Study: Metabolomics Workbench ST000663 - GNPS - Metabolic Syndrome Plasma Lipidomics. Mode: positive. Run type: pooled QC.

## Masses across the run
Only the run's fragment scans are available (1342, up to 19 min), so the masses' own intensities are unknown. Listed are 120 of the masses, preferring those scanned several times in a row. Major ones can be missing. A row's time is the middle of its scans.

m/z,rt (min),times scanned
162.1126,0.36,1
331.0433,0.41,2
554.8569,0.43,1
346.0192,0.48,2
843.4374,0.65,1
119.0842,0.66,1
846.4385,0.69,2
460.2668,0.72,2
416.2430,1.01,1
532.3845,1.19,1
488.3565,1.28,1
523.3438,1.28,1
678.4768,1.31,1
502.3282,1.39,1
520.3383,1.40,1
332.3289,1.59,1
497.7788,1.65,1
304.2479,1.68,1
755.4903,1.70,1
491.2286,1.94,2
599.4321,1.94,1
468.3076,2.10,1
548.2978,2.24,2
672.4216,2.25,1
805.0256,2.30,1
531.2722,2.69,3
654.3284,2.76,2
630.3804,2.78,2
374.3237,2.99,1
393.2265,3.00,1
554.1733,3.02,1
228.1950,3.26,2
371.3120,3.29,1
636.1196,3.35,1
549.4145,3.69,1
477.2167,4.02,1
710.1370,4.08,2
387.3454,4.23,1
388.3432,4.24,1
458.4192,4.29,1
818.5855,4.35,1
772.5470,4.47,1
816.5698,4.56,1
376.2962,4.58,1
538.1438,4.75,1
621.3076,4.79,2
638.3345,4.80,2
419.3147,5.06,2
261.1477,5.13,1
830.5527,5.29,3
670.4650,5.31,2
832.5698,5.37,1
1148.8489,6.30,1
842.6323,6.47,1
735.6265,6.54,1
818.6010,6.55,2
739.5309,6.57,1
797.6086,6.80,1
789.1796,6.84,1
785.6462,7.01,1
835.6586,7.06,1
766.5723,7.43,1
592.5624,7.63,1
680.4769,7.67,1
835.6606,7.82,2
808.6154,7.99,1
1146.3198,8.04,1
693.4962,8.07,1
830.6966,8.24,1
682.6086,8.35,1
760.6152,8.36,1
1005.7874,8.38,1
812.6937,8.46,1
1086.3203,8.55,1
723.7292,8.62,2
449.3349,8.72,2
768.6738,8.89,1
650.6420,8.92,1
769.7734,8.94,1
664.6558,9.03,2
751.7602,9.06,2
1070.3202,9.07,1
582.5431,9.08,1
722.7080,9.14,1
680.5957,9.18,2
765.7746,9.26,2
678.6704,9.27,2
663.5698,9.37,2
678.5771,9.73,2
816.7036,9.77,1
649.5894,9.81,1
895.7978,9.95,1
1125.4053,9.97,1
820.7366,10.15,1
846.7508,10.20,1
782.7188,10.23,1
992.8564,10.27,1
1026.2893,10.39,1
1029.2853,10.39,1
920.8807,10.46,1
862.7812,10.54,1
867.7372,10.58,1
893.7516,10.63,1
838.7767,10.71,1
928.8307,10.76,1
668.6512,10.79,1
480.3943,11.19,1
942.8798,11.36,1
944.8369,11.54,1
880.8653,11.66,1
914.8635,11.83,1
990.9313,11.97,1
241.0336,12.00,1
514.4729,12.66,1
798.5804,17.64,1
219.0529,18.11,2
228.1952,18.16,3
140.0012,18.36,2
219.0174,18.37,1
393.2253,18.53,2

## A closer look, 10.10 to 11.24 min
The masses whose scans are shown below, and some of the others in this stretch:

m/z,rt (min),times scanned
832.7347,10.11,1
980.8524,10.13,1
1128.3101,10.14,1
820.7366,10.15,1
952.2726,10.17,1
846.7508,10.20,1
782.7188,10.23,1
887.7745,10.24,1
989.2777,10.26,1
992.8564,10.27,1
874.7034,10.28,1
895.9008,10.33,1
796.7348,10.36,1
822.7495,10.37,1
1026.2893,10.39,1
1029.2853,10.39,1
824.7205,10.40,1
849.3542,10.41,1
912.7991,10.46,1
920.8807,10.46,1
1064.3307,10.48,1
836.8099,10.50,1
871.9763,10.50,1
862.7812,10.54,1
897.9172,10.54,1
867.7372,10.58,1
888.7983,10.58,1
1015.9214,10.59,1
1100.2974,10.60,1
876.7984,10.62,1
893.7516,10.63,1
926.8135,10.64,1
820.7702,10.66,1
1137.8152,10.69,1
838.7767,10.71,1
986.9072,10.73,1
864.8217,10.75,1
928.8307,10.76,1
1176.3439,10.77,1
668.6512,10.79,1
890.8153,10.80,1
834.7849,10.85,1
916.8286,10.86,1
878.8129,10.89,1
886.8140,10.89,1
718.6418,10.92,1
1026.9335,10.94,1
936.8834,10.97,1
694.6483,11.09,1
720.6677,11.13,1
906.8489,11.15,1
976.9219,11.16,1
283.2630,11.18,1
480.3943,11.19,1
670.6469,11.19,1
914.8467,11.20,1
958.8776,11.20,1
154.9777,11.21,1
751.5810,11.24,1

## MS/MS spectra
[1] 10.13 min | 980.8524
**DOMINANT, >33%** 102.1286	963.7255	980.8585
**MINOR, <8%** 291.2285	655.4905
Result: Best ion formula, uncertain: C63H112NO6+. The selected precursor is its M+2 isotope peak.

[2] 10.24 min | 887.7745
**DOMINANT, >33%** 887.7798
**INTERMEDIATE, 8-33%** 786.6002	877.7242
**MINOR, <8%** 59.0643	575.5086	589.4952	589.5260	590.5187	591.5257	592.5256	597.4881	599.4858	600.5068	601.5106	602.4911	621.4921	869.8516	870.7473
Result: Best ion formula, uncertain: C55H103N2O6+. Another ion of the same compound would help confirm this.

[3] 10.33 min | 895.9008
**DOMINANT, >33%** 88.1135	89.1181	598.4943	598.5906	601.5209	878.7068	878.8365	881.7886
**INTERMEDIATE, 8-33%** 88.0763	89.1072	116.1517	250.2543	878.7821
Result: Fragments with one fitting formula: 89.1072 C4H13N2+, 88.0763 C4H10NO+. No formula scored well. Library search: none.

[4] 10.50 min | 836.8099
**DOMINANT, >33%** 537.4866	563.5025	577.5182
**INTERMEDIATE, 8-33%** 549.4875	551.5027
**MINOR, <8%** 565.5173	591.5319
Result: Best ion formula, uncertain: C53H106NO5+.

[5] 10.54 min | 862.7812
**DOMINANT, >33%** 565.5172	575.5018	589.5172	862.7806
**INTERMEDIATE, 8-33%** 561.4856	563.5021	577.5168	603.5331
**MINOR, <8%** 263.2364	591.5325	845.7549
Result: triacylglycerol; TG 51:2; C54H100O6; [M+NH4]+.
Assigned peaks:
- 263.2364: C18H31O+
- 561.4856: C36H65O4+
- 563.5021: C36H67O4+
- 565.5172: C36H69O4+
- 575.5018: C37H67O4+
- 577.5168: C37H69O4+
- 589.5172: C38H69O4+
- 591.5325: C38H71O4+
- 603.5331: C39H71O4+
- 845.7549: C54H101O6+
- 862.7806: C54H104NO6+ precursor

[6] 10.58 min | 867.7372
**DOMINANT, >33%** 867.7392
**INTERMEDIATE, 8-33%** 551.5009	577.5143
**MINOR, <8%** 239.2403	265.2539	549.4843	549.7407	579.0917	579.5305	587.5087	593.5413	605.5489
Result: Appears at about the same time as scan 5, and together they fit one molecule, C54H100O6, as [M+NH4]+ there and [M+Na]+ here. So this ion is probably C54H100NaO6+.
Assigned peaks:
- 265.2539: C18H33O+
- 549.4843: C33H66NaO4+
- 577.5143: C35H70NaO4+
- 579.5305: C35H72NaO4+
- 867.7392: C54H100NaO6+ precursor

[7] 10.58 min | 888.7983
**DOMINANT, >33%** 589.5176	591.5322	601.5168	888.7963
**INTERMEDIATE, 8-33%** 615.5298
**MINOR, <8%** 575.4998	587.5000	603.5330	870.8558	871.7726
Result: Level 3: TG 53:3 | C56H102O6 | [M+NH4]+.
Assigned peaks:
- 589.5176: C38H69O4+
- 591.5322: C38H71O4+
- 601.5168: C39H69O4+
- 603.5330: C39H71O4+
- 871.7726: C56H103O6+
- 888.7963: C56H106NO6+ precursor

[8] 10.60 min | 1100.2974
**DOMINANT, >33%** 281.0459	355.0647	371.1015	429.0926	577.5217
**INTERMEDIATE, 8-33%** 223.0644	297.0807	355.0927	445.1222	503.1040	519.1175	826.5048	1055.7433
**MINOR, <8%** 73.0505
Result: Likely siloxane background ion. (p = 0.95)

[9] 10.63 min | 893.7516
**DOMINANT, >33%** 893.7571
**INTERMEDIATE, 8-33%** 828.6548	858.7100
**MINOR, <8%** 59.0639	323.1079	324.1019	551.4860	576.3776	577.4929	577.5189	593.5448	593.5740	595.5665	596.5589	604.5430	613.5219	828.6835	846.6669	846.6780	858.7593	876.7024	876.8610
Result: Elutes with scan 7, and together they fit one molecule, C56H102O6, as [M+NH4]+ there and [M+Na]+ here. The ion is then C56H102NaO6+.

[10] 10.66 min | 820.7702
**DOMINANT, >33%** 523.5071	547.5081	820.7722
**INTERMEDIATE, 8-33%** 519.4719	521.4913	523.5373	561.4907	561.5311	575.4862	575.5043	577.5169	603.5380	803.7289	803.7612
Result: Best ion formula, uncertain: C52H102NO5+.
Assigned peaks:
- 521.4913: C34H65O3+
- 523.5071: C34H67O3+
- 547.5081: C36H67O3+
- 577.5169: C37H69O4+
- 820.7722: C52H102NO5+ precursor

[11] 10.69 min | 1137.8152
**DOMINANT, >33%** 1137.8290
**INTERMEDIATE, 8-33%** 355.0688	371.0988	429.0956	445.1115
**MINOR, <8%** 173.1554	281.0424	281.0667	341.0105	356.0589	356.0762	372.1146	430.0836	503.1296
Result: Likely siloxane background ion. This scan alone may not settle the call. (p = 0.93)

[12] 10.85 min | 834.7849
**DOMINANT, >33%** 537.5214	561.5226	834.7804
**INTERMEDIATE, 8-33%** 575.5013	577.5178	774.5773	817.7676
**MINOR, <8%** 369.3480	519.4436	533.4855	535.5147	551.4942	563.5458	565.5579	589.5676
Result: [M+NH4]+ of C53H100O5. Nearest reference: TG O-50:2; the fit is partial. Class: ether triacylglycerol.
Assigned peaks:
- 537.5214: C35H69O3+
- 561.5226: C37H69O3+

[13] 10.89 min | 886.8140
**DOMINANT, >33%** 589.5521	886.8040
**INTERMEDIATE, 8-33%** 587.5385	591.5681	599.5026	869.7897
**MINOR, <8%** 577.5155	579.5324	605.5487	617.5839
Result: Precursor loses NH3 to 869.7897. No formula scored well. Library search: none. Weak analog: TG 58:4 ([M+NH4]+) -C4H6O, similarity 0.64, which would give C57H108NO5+.

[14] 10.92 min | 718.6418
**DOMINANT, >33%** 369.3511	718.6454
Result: Tentatively the lipid CE 22:4 (C49H80O2, [M+NH4]+). (p = 0.69).
Assigned peaks:
- 369.3511: C27H45+
- 718.6454: C49H84NO2+ precursor

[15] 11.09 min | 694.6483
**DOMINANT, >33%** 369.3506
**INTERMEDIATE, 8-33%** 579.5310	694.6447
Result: Level 3: CE 20:2 | C47H80O2 | [M+NH4]+.
Assigned peaks:
- 369.3506: C27H45+
- 694.6447: C47H84NO2+ precursor

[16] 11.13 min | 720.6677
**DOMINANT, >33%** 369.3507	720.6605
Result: The ion is C49H86NO2+. (p = 1.00). Likely class: Steroids and steroid derivatives.
Assigned peaks:
- 369.3507: C27H45+
- 720.6605: C49H86NO2+ precursor

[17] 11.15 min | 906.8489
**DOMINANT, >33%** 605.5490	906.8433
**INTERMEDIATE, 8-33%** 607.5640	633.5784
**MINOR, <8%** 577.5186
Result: Level 3: TG 54:1 | C57H108O6 | [M+NH4]+.
Assigned peaks:
- 577.5186: C37H69O4+
- 605.5490: C39H73O4+
- 607.5640: C39H75O4+
- 633.5784: C41H77O4+
- 906.8433: C57H112NO6+ precursor

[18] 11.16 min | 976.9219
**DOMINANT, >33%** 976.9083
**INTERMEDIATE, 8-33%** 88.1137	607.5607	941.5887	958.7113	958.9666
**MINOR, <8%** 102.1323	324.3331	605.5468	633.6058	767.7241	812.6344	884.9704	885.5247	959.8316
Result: Best ion formula, uncertain: C62H122NO6+. This scan alone may not settle the call.

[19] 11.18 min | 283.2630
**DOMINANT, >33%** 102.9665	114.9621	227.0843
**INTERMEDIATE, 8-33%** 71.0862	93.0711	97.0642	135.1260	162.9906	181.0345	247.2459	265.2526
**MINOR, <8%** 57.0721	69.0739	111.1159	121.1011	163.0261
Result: Fragments with one fitting formula: 111.1159 C8H15+, 71.0862 C5H11+. No formula scored well. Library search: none.

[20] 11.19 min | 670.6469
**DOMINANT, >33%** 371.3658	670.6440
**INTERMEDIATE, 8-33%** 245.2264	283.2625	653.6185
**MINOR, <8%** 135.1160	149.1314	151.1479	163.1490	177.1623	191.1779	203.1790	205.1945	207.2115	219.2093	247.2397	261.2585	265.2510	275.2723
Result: Ion C45H84NO2+, likely [M+NH4]+ of C45H80O2; structure open. (p = 0.99). Likely class: Steroids and steroid derivatives.
Assigned peaks:
- 135.1160: C10H15+
- 151.1479: C11H19+
- 163.1490: C12H19+
- 203.1790: C15H23+
- 205.1945: C15H25+
- 207.2115: C15H27+
- 245.2264: C18H29+
- 261.2585: C19H33+
- 275.2723: C20H35+
- 283.2625: C18H35O2+
- 371.3658: C27H47+
- 670.6440: C45H84NO2+ precursor
Possible structures for C45H80O2 [M+NH4]+ (probability):
- CCCCCCCCC=CCCCCCCCC(=O)OCC(C)CCCC(C)C1CCC2C3CCC4CCCCC4(C)C3CCC12C, p=12%
- CCCCCCCCC=CCCCCCCCC(=O)OC1CCC2(C)C(CCC3C2CCC2(C)C(C(C)CCCC(C)C)CCC32)C1, p=10%
- CCCCCCCCC=CCCCCCCCC(=O)OC12CCCCC1(C)C1CCC3(C)C(C(C)CCCC(C)C)CCC3C1CC2, p=3%
- CCCCCCCCC=CCCCCCCCC(=O)OC1CCCC2CCC3C4CCC(C(C)CCCC(C)C)C4(C)CCC3C21C, p=3%
- something else, p=72%

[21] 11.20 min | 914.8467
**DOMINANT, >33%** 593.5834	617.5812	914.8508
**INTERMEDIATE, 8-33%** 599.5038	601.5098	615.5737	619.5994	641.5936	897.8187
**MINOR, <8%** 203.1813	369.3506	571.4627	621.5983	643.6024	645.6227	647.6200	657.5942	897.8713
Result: Best ion formula, uncertain: C59H112NO5+. (p = 0.81). Likely class: Glycerolipids.
Assigned peaks:
- 369.3506: C27H45+
- 593.5834: C39H77O3+
- 601.5098: C38H67NO4+•
- 615.5737: C41H75O3+
- 619.5994: C41H79O3+
- 643.6024: C43H79O3+
- 645.6227: C43H81O3+
- 914.8508: C59H112NO5+ precursor

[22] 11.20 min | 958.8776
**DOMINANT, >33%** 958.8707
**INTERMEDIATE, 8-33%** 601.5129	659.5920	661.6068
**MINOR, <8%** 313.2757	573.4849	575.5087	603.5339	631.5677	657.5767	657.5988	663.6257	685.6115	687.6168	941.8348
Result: triacylglycerol; TG 58:3; C61H112O6; [M+NH4]+.
Assigned peaks:
- 313.2757: C19H37O3+
- 573.4849: C37H65O4+
- 603.5339: C39H71O4+
- 631.5677: C41H75O4+
- 663.6257: C43H83O4+
- 685.6115: C45H81O4+
- 958.8707: C61H116NO6+ precursor

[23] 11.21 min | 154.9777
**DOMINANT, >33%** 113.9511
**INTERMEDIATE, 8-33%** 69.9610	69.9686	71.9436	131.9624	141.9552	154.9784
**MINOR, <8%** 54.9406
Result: Likely inorganic or metal-containing ion. (p = 0.80)

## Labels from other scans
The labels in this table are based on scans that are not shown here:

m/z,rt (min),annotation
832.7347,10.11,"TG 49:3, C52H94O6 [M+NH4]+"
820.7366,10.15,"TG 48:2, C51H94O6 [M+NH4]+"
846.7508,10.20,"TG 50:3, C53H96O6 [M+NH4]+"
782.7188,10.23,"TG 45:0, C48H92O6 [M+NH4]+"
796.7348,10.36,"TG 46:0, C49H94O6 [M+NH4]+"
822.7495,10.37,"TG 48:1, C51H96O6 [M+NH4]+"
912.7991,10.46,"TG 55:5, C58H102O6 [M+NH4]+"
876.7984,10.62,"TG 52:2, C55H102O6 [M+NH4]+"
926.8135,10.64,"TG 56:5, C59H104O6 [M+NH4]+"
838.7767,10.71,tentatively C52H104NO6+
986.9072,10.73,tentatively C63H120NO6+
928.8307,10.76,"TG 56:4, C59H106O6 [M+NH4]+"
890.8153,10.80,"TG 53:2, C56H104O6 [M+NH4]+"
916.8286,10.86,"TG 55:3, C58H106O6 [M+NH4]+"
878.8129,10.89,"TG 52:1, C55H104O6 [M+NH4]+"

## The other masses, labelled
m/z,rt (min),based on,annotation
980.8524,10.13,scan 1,perhaps an isotope peak of C63H112NO6+
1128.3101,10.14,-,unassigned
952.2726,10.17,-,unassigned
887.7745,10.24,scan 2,tentatively C55H103N2O6+
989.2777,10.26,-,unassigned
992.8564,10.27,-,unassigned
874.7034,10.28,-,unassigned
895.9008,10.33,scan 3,unassigned
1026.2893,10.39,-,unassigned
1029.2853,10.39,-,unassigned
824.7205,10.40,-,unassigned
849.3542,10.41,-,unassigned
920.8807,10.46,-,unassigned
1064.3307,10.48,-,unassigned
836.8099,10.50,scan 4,tentatively C53H106NO5+
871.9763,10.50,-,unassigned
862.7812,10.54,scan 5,"TG 51:2, C54H100O6 [M+NH4]+"
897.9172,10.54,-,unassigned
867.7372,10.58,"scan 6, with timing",probably [M+Na]+ of the molecule that gives 862.7812 (TG 51:2)
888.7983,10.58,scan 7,"TG 53:3, C56H102O6 [M+NH4]+"
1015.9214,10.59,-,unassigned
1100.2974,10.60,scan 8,probably a siloxane background ion
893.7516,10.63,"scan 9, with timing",probably [M+Na]+ of the molecule that gives 888.7983 (TG 53:3)
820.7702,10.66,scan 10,tentatively C52H102NO5+
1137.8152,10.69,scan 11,probably a siloxane background ion
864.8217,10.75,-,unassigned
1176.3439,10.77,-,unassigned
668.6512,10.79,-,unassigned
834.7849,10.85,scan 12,"tentatively TG O-50:2 or an isomer, C53H100O5 [M+NH4]+"
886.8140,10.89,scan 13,unassigned
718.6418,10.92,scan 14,"tentatively CE 22:4, C49H80O2 [M+NH4]+"
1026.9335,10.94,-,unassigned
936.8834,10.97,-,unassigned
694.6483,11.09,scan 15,"CE 20:2, C47H80O2 [M+NH4]+"
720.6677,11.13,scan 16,C49H86NO2+
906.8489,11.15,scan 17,"TG 54:1, C57H108O6 [M+NH4]+"
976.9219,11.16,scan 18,tentatively C62H122NO6+
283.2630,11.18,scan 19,unassigned
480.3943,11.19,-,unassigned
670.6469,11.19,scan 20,probably C45H80O2 [M+NH4]+
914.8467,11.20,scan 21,tentatively C59H112NO5+
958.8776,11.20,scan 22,"TG 58:3, C61H112O6 [M+NH4]+"
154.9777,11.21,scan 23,probably an inorganic or metal-containing ion
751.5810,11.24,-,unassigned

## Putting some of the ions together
- At 10.54 min, 2 masses probably come from one molecule, TG 51:2 (C54H100O6): 862.7812 [M+NH4]+ and 867.7372 [M+Na]+.
- At 10.58 min, 2 masses probably come from one molecule, TG 53:3 (C56H102O6): 888.7983 [M+NH4]+ and 893.7516 [M+Na]+.